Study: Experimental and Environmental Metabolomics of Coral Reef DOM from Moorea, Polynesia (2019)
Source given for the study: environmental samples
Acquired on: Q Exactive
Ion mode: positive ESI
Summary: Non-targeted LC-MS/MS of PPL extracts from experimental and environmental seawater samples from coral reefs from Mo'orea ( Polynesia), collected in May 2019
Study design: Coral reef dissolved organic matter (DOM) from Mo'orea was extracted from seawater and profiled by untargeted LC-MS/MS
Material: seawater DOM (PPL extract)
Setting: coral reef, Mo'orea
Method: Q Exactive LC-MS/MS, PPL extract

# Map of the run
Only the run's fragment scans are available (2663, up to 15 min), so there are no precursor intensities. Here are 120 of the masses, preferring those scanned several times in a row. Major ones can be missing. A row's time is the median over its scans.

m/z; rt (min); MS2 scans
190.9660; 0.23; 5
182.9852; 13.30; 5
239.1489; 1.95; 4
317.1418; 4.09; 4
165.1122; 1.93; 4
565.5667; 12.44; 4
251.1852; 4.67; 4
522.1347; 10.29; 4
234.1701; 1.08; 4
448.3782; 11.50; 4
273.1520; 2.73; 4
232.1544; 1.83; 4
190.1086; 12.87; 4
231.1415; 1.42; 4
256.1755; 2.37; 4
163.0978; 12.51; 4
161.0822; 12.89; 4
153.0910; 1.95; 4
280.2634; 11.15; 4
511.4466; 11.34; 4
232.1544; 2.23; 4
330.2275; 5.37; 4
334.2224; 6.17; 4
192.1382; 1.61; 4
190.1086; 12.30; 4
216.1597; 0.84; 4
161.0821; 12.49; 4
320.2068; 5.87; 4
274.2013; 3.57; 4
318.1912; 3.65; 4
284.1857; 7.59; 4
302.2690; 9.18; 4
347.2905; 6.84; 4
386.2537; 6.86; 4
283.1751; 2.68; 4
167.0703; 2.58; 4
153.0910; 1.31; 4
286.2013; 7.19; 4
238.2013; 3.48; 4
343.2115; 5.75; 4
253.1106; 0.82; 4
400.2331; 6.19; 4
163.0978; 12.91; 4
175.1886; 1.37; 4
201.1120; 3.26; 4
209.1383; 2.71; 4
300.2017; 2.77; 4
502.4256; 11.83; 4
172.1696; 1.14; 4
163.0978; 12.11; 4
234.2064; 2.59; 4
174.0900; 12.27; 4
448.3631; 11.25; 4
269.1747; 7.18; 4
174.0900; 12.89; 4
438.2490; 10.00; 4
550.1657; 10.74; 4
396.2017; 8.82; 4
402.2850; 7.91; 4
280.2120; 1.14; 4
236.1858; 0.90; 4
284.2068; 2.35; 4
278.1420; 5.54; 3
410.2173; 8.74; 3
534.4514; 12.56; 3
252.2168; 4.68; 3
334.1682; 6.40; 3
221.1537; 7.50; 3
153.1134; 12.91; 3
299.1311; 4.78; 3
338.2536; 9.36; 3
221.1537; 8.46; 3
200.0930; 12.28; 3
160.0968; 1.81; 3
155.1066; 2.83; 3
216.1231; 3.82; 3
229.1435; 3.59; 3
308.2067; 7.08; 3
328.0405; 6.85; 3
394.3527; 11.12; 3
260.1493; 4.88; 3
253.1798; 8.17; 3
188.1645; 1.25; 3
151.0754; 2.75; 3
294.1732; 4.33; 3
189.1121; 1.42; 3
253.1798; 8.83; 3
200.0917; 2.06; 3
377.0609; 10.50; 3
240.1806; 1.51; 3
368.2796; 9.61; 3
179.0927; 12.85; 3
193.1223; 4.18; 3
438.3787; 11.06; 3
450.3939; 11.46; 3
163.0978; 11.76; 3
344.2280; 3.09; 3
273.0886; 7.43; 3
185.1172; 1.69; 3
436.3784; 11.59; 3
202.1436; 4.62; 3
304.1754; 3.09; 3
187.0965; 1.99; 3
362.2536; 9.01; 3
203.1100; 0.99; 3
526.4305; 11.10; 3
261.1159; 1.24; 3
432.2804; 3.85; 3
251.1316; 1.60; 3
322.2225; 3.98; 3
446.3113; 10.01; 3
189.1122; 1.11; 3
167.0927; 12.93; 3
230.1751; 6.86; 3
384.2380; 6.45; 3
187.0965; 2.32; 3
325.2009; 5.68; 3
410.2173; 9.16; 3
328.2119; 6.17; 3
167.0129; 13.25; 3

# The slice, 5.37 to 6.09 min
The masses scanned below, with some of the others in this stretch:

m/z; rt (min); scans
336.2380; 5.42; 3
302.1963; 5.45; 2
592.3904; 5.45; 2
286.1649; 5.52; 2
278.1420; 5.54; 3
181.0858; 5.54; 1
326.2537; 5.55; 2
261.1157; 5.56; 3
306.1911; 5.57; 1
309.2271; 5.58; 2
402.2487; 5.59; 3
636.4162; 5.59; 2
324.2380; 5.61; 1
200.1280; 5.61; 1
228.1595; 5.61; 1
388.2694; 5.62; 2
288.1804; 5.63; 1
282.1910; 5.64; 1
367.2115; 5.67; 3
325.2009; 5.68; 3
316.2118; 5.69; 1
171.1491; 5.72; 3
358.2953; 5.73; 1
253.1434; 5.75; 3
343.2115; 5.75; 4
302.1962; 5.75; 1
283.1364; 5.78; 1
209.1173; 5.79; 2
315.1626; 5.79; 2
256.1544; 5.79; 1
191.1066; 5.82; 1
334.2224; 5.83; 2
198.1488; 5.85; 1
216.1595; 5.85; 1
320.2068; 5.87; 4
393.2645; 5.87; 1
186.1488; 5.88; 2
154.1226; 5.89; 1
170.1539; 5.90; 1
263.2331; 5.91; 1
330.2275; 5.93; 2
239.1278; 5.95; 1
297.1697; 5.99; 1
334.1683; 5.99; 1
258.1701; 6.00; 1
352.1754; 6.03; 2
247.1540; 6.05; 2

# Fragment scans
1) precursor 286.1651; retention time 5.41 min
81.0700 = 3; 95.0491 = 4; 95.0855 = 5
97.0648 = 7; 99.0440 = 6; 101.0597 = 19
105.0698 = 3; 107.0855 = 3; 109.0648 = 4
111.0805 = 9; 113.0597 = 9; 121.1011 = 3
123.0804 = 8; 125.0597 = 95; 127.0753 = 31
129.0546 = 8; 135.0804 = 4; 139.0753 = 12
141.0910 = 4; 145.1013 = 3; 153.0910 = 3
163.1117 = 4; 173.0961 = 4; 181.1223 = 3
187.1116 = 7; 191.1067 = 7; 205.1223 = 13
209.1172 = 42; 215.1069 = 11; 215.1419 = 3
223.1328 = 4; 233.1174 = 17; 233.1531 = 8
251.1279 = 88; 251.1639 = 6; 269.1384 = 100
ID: Likely formula C14H20O5 ([M+NH4]+, ion C14H24NO5+).
Fragment ions:
  269.1384 C14H21O5+ (NH3 lost)
  251.1279 C14H19O4+ (H2O + NH3 lost)
  233.1174 C14H17O3+ (2 H2O + NH3 lost)
  215.1069 C14H15O2+
  209.1172 C12H17O3+ (C2H7NO2 lost)
  205.1223 C13H17O2+
  191.1067 C12H15O2+
  187.1116 C13H15O+
  173.0961 C12H13O+
  163.1117 C11H15O+
  141.0910 C8H13O2+
  139.0753 C8H11O2+
  129.0546 C6H9O3+
  127.0753 C7H11O2+
  125.0597 C7H9O2+
  113.0597 C6H9O2+
  111.0805 C7H11O+
  101.0597 C5H9O2+
  99.0440 C5H7O2+
  97.0648 C6H9O+
  95.0855 C7H11+
Chance of each structure for C14H20O5 [M+NH4]+:
  CC1(C2CCC(C3(C)CCC(=O)O3)O2)CCC(=O)O1: 0.47
  not listed: 0.53

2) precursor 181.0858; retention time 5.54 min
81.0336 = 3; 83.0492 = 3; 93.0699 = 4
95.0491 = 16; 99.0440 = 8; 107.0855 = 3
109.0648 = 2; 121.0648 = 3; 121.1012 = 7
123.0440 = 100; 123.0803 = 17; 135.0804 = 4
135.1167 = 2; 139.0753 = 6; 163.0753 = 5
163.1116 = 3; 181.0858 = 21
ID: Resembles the [M+H]+ spectrum of Vanillin (COc1cc(C=O)ccc1O, m/z 153.0546); the precursor differs by +C2H4. Likely C10H12O3, observed as [M+H]+. The link is tentative.
Fragment ions:
  181.0858 precursor
  163.0753 C10H11O2+ (H2O lost)
  139.0753 C8H11O2+ (C2H2O lost)
  135.0804 C9H11O+ (CH2O2 lost)
  123.0440 C7H7O2+ (C3H6O lost)
  109.0648 C7H9O+ (C3H4O2 lost)
  107.0855 C8H11+ (C2H2O3 lost)
  99.0440 C5H7O2+ (C5H6O lost)
  95.0491 C6H7O+ (C4H6O2 lost)
  93.0699 C7H9+ (C3H4O3 lost)
  83.0492 C5H7O+ (C5H6O2 lost)
  81.0336 C5H5O+

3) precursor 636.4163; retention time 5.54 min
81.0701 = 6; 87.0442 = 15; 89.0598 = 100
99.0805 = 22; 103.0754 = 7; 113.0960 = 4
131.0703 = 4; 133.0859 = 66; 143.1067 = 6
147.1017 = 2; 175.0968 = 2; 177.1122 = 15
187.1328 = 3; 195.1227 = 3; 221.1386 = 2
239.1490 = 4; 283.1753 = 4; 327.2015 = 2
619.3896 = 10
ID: Likely formula C28H58O14 ([M+NH4]+, ion C28H62NO14+).
Fragment ions:
  619.3896 C28H59O14+ (NH3 lost)
  177.1122 C8H17O4+
  143.1067 C8H15O2+
  131.0703 C6H11O3+
  103.0754 C5H11O2+
  99.0805 C6H11O+
  89.0598 C4H9O2+
  87.0442 C4H7O2+
  81.0701 C6H9+

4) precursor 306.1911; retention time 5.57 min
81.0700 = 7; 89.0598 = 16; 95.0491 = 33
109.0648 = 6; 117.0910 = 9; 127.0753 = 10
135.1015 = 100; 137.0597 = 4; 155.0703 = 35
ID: Likely formula C14H24O6 ([M+NH4]+, ion C14H28NO6+).
Fragment ions:
  155.0703 C8H11O3+
  135.1015 C6H15O3+
  127.0753 C7H11O2+
  117.0910 C6H13O2+
  109.0648 C7H9O+
  95.0491 C6H7O+
  89.0598 C4H9O2+
  81.0700 C6H9+

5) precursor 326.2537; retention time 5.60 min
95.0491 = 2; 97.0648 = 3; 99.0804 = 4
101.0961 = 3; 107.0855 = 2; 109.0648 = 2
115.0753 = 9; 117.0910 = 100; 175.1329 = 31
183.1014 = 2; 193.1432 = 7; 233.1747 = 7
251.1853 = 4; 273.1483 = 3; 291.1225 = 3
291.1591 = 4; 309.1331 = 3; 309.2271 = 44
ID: Tentatively PPG (5), CC(O)COC(C)COC(C)COC(C)COC(C)CO or a related isomer (C15H32O6, [M+NH4]+).
Fragment ions:
  309.2271 C15H33O6+ (NH3 lost)
  233.1747 C12H25O4+
  193.1432 C9H21O4+
  175.1329 C9H19O3+
  117.0910 C6H13O2+
  115.0753 C6H11O2+
  99.0804 C6H11O+
Chance of each structure for C15H32O6 [M+NH4]+:
  PPG (5), CC(O)COC(C)COC(C)COC(C)COC(C)CO: 0.33
  OCCCOCCCOCCCOCCCOCCCO: 0.22
  CC(O)COCC(C)OCC(C)OCC(C)OCC(C)O (in silico): 0.06
  CC(O)COC(C)COCC(C)OCC(C)OCC(C)O: 0.04
  CC(O)COCC(C)OC(C)COCC(C)OC(C)CO: 0.03
  not listed: 0.32

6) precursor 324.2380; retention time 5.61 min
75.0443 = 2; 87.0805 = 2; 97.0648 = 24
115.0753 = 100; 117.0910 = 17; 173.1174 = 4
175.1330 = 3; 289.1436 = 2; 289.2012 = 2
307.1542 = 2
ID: Likely formula C15H30O6 ([M+NH4]+, ion C15H34NO6+).
Fragment ions:
  173.1174 C9H17O3+
  117.0910 C6H13O2+
  115.0753 C6H11O2+
  97.0648 C6H9O+

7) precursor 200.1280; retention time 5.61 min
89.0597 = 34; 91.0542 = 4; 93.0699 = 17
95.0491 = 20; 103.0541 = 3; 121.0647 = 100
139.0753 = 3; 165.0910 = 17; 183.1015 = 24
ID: The ion is C10H18NO3+.
Fragment ions:
  183.1015 C10H15O3+ (NH3 lost)
  165.0910 C10H13O2+ (H2O + NH3 lost)
  121.0647 C8H9O+
  95.0491 C6H7O+
  93.0699 C7H9+
  91.0542 C7H7+
  89.0597 C4H9O2+

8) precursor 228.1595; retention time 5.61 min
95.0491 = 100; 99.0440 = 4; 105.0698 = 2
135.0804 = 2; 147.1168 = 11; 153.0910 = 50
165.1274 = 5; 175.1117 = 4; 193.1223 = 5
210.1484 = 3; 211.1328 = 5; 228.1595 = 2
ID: The ion is C12H22NO3+. A better scan would help confirm this.
Fragment ions:
  228.1595 precursor
  211.1328 C12H19O3+ (NH3 lost)
  193.1223 C12H17O2+ (H2O + NH3 lost)
  175.1117 C12H15O+ (2 H2O + NH3 lost)
  165.1274 C11H17O+ (CH5NO2 lost)
  153.0910 C9H13O2+ (C3H9NO lost)
  147.1168 C11H15+
  99.0440 C5H7O2+
  95.0491 C6H7O+

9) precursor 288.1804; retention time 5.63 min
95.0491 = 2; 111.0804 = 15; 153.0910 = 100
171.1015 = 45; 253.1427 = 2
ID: Likely formula C14H22O5 ([M+NH4]+, ion C14H26NO5+).
Fragment ions:
  171.1015 C9H15O3+
  153.0910 C9H13O2+
  111.0804 C7H11O+

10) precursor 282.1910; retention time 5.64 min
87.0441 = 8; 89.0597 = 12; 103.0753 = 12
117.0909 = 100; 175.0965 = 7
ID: Likely formula C12H24O6 ([M+NH4]+, ion C12H28NO6+).
Fragment ions:
  117.0909 C6H13O2+
  103.0753 C5H11O2+
  89.0597 C4H9O2+
  87.0441 C4H7O2+
Chance of each structure for C12H24O6 [M+NH4]+:
  CCOCCOCCOCCOCCOCC=O: 0.10
  2-ethoxyethyl 2-[2-(2-ethoxyethoxy)ethoxy]acetate, CCOCCOCCOCC(=O)OCCOCC: 0.04
  not listed: 0.86

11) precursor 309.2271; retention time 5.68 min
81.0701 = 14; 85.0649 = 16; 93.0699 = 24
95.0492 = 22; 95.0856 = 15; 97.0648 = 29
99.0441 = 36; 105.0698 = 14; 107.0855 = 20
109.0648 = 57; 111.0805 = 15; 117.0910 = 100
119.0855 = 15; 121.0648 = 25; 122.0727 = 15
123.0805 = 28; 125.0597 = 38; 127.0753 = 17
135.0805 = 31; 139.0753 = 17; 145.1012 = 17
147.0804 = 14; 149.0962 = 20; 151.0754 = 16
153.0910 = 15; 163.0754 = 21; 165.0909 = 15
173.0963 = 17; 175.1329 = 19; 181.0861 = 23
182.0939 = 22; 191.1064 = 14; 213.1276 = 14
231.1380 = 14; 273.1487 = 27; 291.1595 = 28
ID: Elutes with scan 5, and together they fit one molecule, C15H32O6, as [M+NH4]+ there and [M+H]+ here. The ion is then C15H33O6+.
Fragment ions:
  175.1329 C9H19O3+
  165.0909 C10H13O2+
  153.0910 C9H13O2+
  151.0754 C9H11O2+
  149.0962 C10H13O+
  147.0804 C10H11O+
  145.1012 C11H13+
  139.0753 C8H11O2+
  135.0805 C9H11O+
  127.0753 C7H11O2+
  125.0597 C7H9O2+
  122.0727 C8H10O+•
  121.0648 C8H9O+
  119.0855 C9H11+
  117.0910 C6H13O2+
  111.0805 C7H11O+
  109.0648 C7H9O+
  107.0855 C8H11+
  105.0698 C8H9+
  99.0441 C5H7O2+
  97.0648 C6H9O+
  95.0856 C7H11+
  95.0492 C6H7O+
  93.0699 C7H9+
  85.0649 C5H9O+
  81.0701 C6H9+

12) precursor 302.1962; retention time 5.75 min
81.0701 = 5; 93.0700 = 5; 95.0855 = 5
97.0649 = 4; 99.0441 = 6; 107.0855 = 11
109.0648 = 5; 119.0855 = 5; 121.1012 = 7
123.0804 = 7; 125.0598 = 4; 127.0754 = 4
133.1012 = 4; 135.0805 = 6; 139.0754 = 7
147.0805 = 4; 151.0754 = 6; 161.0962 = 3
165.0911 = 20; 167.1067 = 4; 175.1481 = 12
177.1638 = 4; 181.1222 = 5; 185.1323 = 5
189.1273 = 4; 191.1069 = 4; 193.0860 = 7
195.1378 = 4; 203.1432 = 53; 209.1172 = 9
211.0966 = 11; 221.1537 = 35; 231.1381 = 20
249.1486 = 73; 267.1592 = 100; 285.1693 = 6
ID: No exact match. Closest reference: Isolactarorufin, CC1(C)CC2C(C1)C(C)(O)C13CC1(COC3=O)C2O ([M+NH4]+ 284.1856), shifted by +18.0106 (+H2O). Ion formula C15H28NO5+. Treat the relationship as a lead only.
Fragment ions:
  285.1693 C15H25O5+ (NH3 lost)
  267.1592 C15H23O4+ (H2O + NH3 lost)
  249.1486 C15H21O3+ (2 H2O + NH3 lost)
  231.1381 C15H19O2+
  221.1537 C14H21O2+
  203.1432 C14H19O+
  189.1273 C13H17O+
  185.1323 C14H17+
  175.1481 C13H19+
  165.0911 C10H13O2+
  161.0962 C11H13O+
  151.0754 C9H11O2+
  147.0805 C10H11O+
  139.0754 C8H11O2+
  135.0805 C9H11O+
  127.0754 C7H11O2+
  119.0855 C9H11+
  109.0648 C7H9O+
  107.0855 C8H11+
  97.0649 C6H9O+
  95.0855 C7H11+
  93.0700 C7H9+
  81.0701 C6H9+

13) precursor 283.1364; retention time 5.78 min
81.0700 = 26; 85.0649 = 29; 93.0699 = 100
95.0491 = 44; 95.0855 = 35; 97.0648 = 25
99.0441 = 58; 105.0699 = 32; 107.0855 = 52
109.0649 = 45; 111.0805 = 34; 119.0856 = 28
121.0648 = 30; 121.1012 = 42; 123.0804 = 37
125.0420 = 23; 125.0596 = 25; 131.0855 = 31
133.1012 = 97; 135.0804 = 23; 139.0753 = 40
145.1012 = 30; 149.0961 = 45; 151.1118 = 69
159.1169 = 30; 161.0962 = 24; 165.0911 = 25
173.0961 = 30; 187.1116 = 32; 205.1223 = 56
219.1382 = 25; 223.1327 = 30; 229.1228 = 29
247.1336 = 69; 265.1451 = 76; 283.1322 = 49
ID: Fragments with one fitting formula: 165.0911 C10H13O2+, 159.1169 C12H15+, 151.1118 C10H15O+, 149.0961 C10H13O+, 145.1012 C11H13+, 139.0753 C8H11O2+, 135.0804 C9H11O+, 131.0855 C10H11+, 125.0596 C7H9O2+, 121.0648 C8H9O+, 119.0856 C9H11+, 111.0805 C7H11O+, 109.0649 C7H9O+, 107.0855 C8H11+, 105.0699 C8H9+, 99.0441 C5H7O2+, 97.0648 C6H9O+, 95.0855 C7H11+, 95.0491 C6H7O+, 93.0699 C7H9+, 85.0649 C5H9O+, 81.0700 C6H9+. Formula: undetermined. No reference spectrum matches.

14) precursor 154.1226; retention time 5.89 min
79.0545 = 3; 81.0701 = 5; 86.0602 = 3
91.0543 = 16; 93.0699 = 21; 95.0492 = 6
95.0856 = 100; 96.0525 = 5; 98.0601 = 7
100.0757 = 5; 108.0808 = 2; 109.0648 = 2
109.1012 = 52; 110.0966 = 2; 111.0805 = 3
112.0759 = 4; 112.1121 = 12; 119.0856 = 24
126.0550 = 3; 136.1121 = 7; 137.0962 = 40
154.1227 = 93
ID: The ion is C9H16NO+.
Fragment ions:
  154.1227 precursor
  137.0962 C9H13O+ (NH3 lost)
  136.1121 C9H14N+ (H2O lost)
  119.0856 C9H11+ (H2O + NH3 lost)
  112.1121 C7H14N+ (C2H2O lost)
  109.1012 C8H13+ (CH3NO lost)
  100.0757 C5H10NO+ (C4H6 lost)
  98.0601 C5H8NO+ (C4H8 lost)
  95.0856 C7H11+ (C2H5NO lost)
  95.0492 C6H7O+ (C3H9N lost)
  93.0699 C7H9+ (C2H7NO lost)
  91.0543 C7H7+
  81.0701 C6H9+ (C3H7NO lost)

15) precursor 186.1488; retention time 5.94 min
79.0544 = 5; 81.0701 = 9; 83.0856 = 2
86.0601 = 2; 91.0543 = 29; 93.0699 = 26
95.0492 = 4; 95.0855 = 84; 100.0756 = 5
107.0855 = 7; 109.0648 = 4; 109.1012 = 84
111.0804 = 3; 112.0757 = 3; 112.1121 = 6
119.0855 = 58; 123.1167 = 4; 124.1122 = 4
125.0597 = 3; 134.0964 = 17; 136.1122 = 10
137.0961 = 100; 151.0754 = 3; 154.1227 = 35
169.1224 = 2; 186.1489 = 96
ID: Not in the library, but it fragments like gabapentin (NCC1(CC(=O)O)CCCCC1) offset by +14.0157 = +CH2. Likely C10H19NO2, observed as [M+H]+. Treat the relationship as a lead only.
Fragment ions:
  186.1489 precursor
  154.1227 C9H16NO+ (CH4O lost)
  137.0961 C9H13O+
  136.1122 C9H14N+
  124.1122 C8H14N+ (C2H6O2 lost)
  123.1167 C9H15+ (CH5NO2 lost)
  119.0855 C9H11+
  112.1121 C7H14N+ (C3H6O2 lost)
  109.1012 C8H13+ (C2H7NO2 lost)
  107.0855 C8H11+
  95.0855 C7H11+ (C3H9NO2 lost)
  93.0699 C7H9+
  91.0543 C7H7+
  83.0856 C6H11+
  81.0701 C6H9+
  79.0544 C6H7+

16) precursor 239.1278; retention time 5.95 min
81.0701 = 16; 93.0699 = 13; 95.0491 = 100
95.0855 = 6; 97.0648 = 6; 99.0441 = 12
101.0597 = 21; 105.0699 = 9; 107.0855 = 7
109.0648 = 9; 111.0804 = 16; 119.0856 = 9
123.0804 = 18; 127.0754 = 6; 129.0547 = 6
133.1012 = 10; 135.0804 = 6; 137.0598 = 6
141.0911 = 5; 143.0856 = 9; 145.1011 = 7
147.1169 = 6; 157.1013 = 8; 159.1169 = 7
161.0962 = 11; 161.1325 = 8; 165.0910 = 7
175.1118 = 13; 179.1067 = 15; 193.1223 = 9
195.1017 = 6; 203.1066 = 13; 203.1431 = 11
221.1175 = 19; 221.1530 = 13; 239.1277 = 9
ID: The ion is C13H19O4+.
Fragment ions:
  239.1277 precursor
  221.1175 C13H17O3+ (H2O lost)
  203.1066 C13H15O2+ (2 H2O lost)
  195.1017 C11H15O3+ (C2H4O lost)
  193.1223 C12H17O2+ (CH2O2 lost)
  179.1067 C11H15O2+ (C2H4O2 lost)
  175.1118 C12H15O+ (CH2O2 + H2O lost)
  165.0910 C10H13O2+ (C3H6O2 lost)
  161.1325 C12H17+ (CH2O4 lost)
  161.0962 C11H13O+ (C2H6O3 lost)
  159.1169 C12H15+ (CH4O4 lost)
  157.1013 C12H13+
  147.1169 C11H15+ (C2H4O4 lost)
  145.1011 C11H13+ (C2H6O4 lost)
  143.0856 C11H11+
  141.0911 C8H13O2+ (C5H6O2 lost)
  137.0598 C8H9O2+
  135.0804 C9H11O+
  129.0547 C6H9O3+
  127.0754 C7H11O2+
  119.0856 C9H11+
  111.0804 C7H11O+
  109.0648 C7H9O+
  107.0855 C8H11+
  105.0699 C8H9+
  101.0597 C5H9O2+
  99.0441 C5H7O2+
  97.0648 C6H9O+
  95.0855 C7H11+
  95.0491 C6H7O+
  93.0699 C7H9+
  81.0701 C6H9+

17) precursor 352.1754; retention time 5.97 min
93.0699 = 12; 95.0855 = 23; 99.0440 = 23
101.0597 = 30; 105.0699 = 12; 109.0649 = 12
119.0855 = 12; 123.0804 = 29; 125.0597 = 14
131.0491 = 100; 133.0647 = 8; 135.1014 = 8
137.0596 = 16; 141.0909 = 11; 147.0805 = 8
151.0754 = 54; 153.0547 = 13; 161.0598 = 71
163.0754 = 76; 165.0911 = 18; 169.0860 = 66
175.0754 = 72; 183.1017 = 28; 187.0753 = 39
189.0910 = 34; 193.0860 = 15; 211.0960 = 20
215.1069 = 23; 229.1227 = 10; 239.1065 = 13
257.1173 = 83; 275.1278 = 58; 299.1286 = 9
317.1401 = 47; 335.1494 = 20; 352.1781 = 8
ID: The ion is C18H26NO6+.
Fragment ions:
  352.1781 precursor
  335.1494 C18H23O6+ (NH3 lost)
  299.1286 C18H19O4+ (2 H2O + NH3 lost)
  275.1278 C16H19O4+ (C2H7NO2 lost)
  257.1173 C16H17O3+
  239.1065 C16H15O2+
  229.1227 C15H17O2+
  215.1069 C14H15O2+
  211.0960 C11H15O4+
  193.0860 C11H13O3+
  189.0910 C12H13O2+
  187.0753 C12H11O2+
  183.1017 C10H15O3+
  175.0754 C11H11O2+
  169.0860 C9H13O3+
  165.0911 C10H13O2+
  163.0754 C10H11O2+
  161.0598 C10H9O2+
  153.0547 C8H9O3+
  151.0754 C9H11O2+
  147.0805 C10H11O+
  141.0909 C8H13O2+
  137.0596 C8H9O2+
  135.1014 C6H15O3+
  133.0647 C9H9O+
  131.0491 C9H7O+
  125.0597 C7H9O2+
  119.0855 C9H11+
  109.0649 C7H9O+
  105.0699 C8H9+
  101.0597 C5H9O2+
  99.0440 C5H7O2+
  95.0855 C7H11+
  93.0699 C7H9+

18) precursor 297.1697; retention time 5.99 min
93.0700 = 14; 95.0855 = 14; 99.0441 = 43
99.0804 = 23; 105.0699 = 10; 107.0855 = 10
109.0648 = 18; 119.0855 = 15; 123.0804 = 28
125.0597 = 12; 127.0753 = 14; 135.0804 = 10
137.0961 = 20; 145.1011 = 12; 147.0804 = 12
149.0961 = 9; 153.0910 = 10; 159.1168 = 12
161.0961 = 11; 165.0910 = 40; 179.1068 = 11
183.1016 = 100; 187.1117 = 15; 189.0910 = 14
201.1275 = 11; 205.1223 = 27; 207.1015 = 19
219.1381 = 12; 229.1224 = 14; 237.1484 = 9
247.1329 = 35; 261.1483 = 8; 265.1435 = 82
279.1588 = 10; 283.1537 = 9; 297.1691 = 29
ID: The ion is C16H25O5+.
Fragment ions:
  297.1691 precursor
  283.1537 C15H23O5+ (CH2 lost)
  279.1588 C16H23O4+ (H2O lost)
  265.1435 C15H21O4+ (CH4O lost)
  261.1483 C16H21O3+ (2 H2O lost)
  247.1329 C15H19O3+
  237.1484 C14H21O3+ (C2H4O2 lost)
  229.1224 C15H17O2+
  219.1381 C14H19O2+ (C2H6O3 lost)
  207.1015 C12H15O3+ (C4H10O2 lost)
  205.1223 C13H17O2+ (C3H8O3 lost)
  201.1275 C14H17O+
  187.1117 C13H15O+
  183.1016 C10H15O3+
  179.1068 C11H15O2+
  165.0910 C10H13O2+
  161.0961 C11H13O+
  159.1168 C12H15+
  153.0910 C9H13O2+
  149.0961 C10H13O+
  147.0804 C10H11O+
  145.1011 C11H13+
  137.0961 C9H13O+
  135.0804 C9H11O+
  127.0753 C7H11O2+
  125.0597 C7H9O2+
  119.0855 C9H11+
  109.0648 C7H9O+
  107.0855 C8H11+
  105.0699 C8H9+
  99.0804 C6H11O+
  99.0441 C5H7O2+
  95.0855 C7H11+
  93.0700 C7H9+

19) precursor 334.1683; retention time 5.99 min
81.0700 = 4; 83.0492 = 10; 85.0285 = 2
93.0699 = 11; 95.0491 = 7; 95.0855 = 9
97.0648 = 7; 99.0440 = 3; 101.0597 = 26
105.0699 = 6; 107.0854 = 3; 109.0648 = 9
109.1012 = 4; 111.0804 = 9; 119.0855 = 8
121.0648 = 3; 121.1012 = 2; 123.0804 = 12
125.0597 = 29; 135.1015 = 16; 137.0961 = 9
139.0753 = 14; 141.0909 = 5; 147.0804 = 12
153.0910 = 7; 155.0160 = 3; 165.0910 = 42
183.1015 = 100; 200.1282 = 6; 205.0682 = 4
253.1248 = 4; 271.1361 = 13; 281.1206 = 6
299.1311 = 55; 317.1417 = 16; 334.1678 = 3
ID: Likely formula C15H24O5S ([M+NH4]+, ion C15H28NO5S+).
Fragment ions:
  334.1678 precursor
  317.1417 C15H25O5S+ (NH3 lost)
  299.1311 C15H23O4S+ (H2O + NH3 lost)
  281.1206 C15H21O3S+ (2 H2O + NH3 lost)
  271.1361 C14H23O3S+ (CH5NO2 lost)
  253.1248 C14H21O2S+
  200.1282 C10H18NO3+
  183.1015 C10H15O3+
  165.0910 C10H13O2+
  153.0910 C9H13O2+
  147.0804 C10H11O+
  141.0909 C8H13O2+
  139.0753 C8H11O2+
  137.0961 C9H13O+
  135.1015 C6H15O3+
  125.0597 C7H9O2+
  119.0855 C9H11+
  111.0804 C7H11O+
  109.1012 C8H13+
  109.0648 C7H9O+
  105.0699 C8H9+
  101.0597 C5H9O2+
  97.0648 C6H9O+
  95.0855 C7H11+
  95.0491 C6H7O+
  93.0699 C7H9+
  83.0492 C5H7O+

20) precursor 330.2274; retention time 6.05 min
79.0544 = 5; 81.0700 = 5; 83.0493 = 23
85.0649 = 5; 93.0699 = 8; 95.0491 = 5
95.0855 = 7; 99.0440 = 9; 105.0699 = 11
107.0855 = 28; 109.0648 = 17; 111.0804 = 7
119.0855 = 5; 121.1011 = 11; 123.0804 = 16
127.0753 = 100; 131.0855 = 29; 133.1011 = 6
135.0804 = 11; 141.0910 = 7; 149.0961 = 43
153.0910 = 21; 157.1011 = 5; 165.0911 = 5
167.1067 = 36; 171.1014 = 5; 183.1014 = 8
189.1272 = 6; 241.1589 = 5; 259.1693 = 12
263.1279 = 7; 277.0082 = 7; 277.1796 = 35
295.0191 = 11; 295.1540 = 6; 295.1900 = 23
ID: Likely formula C17H28O5 ([M+NH4]+, ion C17H32NO5+).
Fragment ions:
  295.1900 C17H27O4+ (H2O + NH3 lost)
  277.1796 C17H25O3+ (2 H2O + NH3 lost)
  259.1693 C17H23O2+
  241.1589 C17H21O+
  183.1014 C10H15O3+
  171.1014 C9H15O3+
  167.1067 C10H15O2+
  165.0911 C10H13O2+
  157.1011 C12H13+
  153.0910 C9H13O2+
  149.0961 C10H13O+
  141.0910 C8H13O2+
  135.0804 C9H11O+
  131.0855 C10H11+
  127.0753 C7H11O2+
  119.0855 C9H11+
  111.0804 C7H11O+
  109.0648 C7H9O+
  107.0855 C8H11+
  105.0699 C8H9+
  99.0440 C5H7O2+
  95.0855 C7H11+
  95.0491 C6H7O+
  93.0699 C7H9+
  85.0649 C5H9O+
  83.0493 C5H7O+
  81.0700 C6H9+
  79.0544 C6H7+

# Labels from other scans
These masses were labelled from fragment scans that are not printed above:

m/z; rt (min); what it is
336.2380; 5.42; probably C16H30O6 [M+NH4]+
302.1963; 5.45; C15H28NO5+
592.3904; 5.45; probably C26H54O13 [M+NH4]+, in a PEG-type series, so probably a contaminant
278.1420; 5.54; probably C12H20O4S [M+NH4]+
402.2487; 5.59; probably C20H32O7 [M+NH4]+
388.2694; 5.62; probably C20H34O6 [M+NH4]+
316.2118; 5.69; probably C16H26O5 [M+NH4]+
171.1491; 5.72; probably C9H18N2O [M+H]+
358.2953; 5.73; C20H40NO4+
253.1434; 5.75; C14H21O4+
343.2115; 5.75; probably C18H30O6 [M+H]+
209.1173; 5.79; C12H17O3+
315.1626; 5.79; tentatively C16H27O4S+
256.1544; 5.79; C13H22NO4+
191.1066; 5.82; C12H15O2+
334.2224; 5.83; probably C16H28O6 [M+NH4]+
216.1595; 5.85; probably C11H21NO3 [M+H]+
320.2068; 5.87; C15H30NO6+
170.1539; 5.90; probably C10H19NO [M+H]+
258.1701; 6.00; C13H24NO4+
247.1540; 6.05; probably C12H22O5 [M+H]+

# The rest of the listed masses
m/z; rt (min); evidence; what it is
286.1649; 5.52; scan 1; probably C14H20O5 [M+NH4]+
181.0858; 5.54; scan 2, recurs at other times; probably C10H12O3 [M+H]+ (perhaps background, or a peak's tail)
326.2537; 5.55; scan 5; tentatively PPG (5) or an isomer, C15H32O6 [M+NH4]+, usually a lab contaminant
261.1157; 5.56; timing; probably [M+H]+ of the molecule that gives 278.1420 (C12H20O4S)
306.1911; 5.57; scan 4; probably C14H24O6 [M+NH4]+
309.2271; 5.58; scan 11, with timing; probably [M+H]+ of the molecule that gives 326.2537 (tentatively PPG (5) or an isomer), usually a lab contaminant
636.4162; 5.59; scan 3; probably C28H58O14 [M+NH4]+, in a PEG-type series, so probably a contaminant
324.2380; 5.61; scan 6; probably C15H30O6 [M+NH4]+
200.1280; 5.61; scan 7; C10H18NO3+
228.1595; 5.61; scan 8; probably C12H22NO3+
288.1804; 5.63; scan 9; probably C14H22O5 [M+NH4]+
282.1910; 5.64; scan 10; probably C12H24O6 [M+NH4]+
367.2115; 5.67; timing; probably [M+H-H2O]+ of the molecule that gives 402.2487 (C20H32O7)
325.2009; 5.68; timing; probably [M+H-H2O]+ of the molecule that gives 343.2115 (C18H30O6)
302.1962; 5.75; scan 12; C15H28NO5+
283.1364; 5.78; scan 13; no label
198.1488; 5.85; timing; probably [M+H-H2O]+ of the molecule that gives 216.1595 (C11H21NO3)
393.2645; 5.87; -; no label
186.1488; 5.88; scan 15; probably C10H19NO2 [M+H]+
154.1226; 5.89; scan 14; C9H16NO+
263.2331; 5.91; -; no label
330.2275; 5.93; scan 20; probably C17H28O5 [M+NH4]+
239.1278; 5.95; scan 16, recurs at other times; C13H19O4+ (perhaps background, or a peak's tail)
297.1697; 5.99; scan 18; C16H25O5+
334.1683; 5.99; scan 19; probably C15H24O5S [M+NH4]+
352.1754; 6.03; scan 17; C18H26NO6+

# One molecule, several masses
- At 5.54 min, 2 masses probably come from one molecule, C12H20O4S: 278.1420 [M+NH4]+ and 261.1157 [M+H]+.
- At 5.55 min, 2 masses probably come from one molecule, tentatively PPG (5) or an isomer (C15H32O6), usually a lab contaminant: 326.2537 [M+NH4]+ and 309.2271 [M+H]+.
- At 5.59 min, 2 masses probably come from one molecule, C20H32O7: 402.2487 [M+NH4]+ and 367.2115 [M+H-H2O]+.
- At 5.75 min, 2 masses probably come from one molecule, C18H30O6: 343.2115 [M+H]+ and 325.2009 [M+H-H2O]+.
- At 5.85 min, 2 masses probably come from one molecule, C11H21NO3: 216.1595 [M+H]+ and 198.1488 [M+H-H2O]+.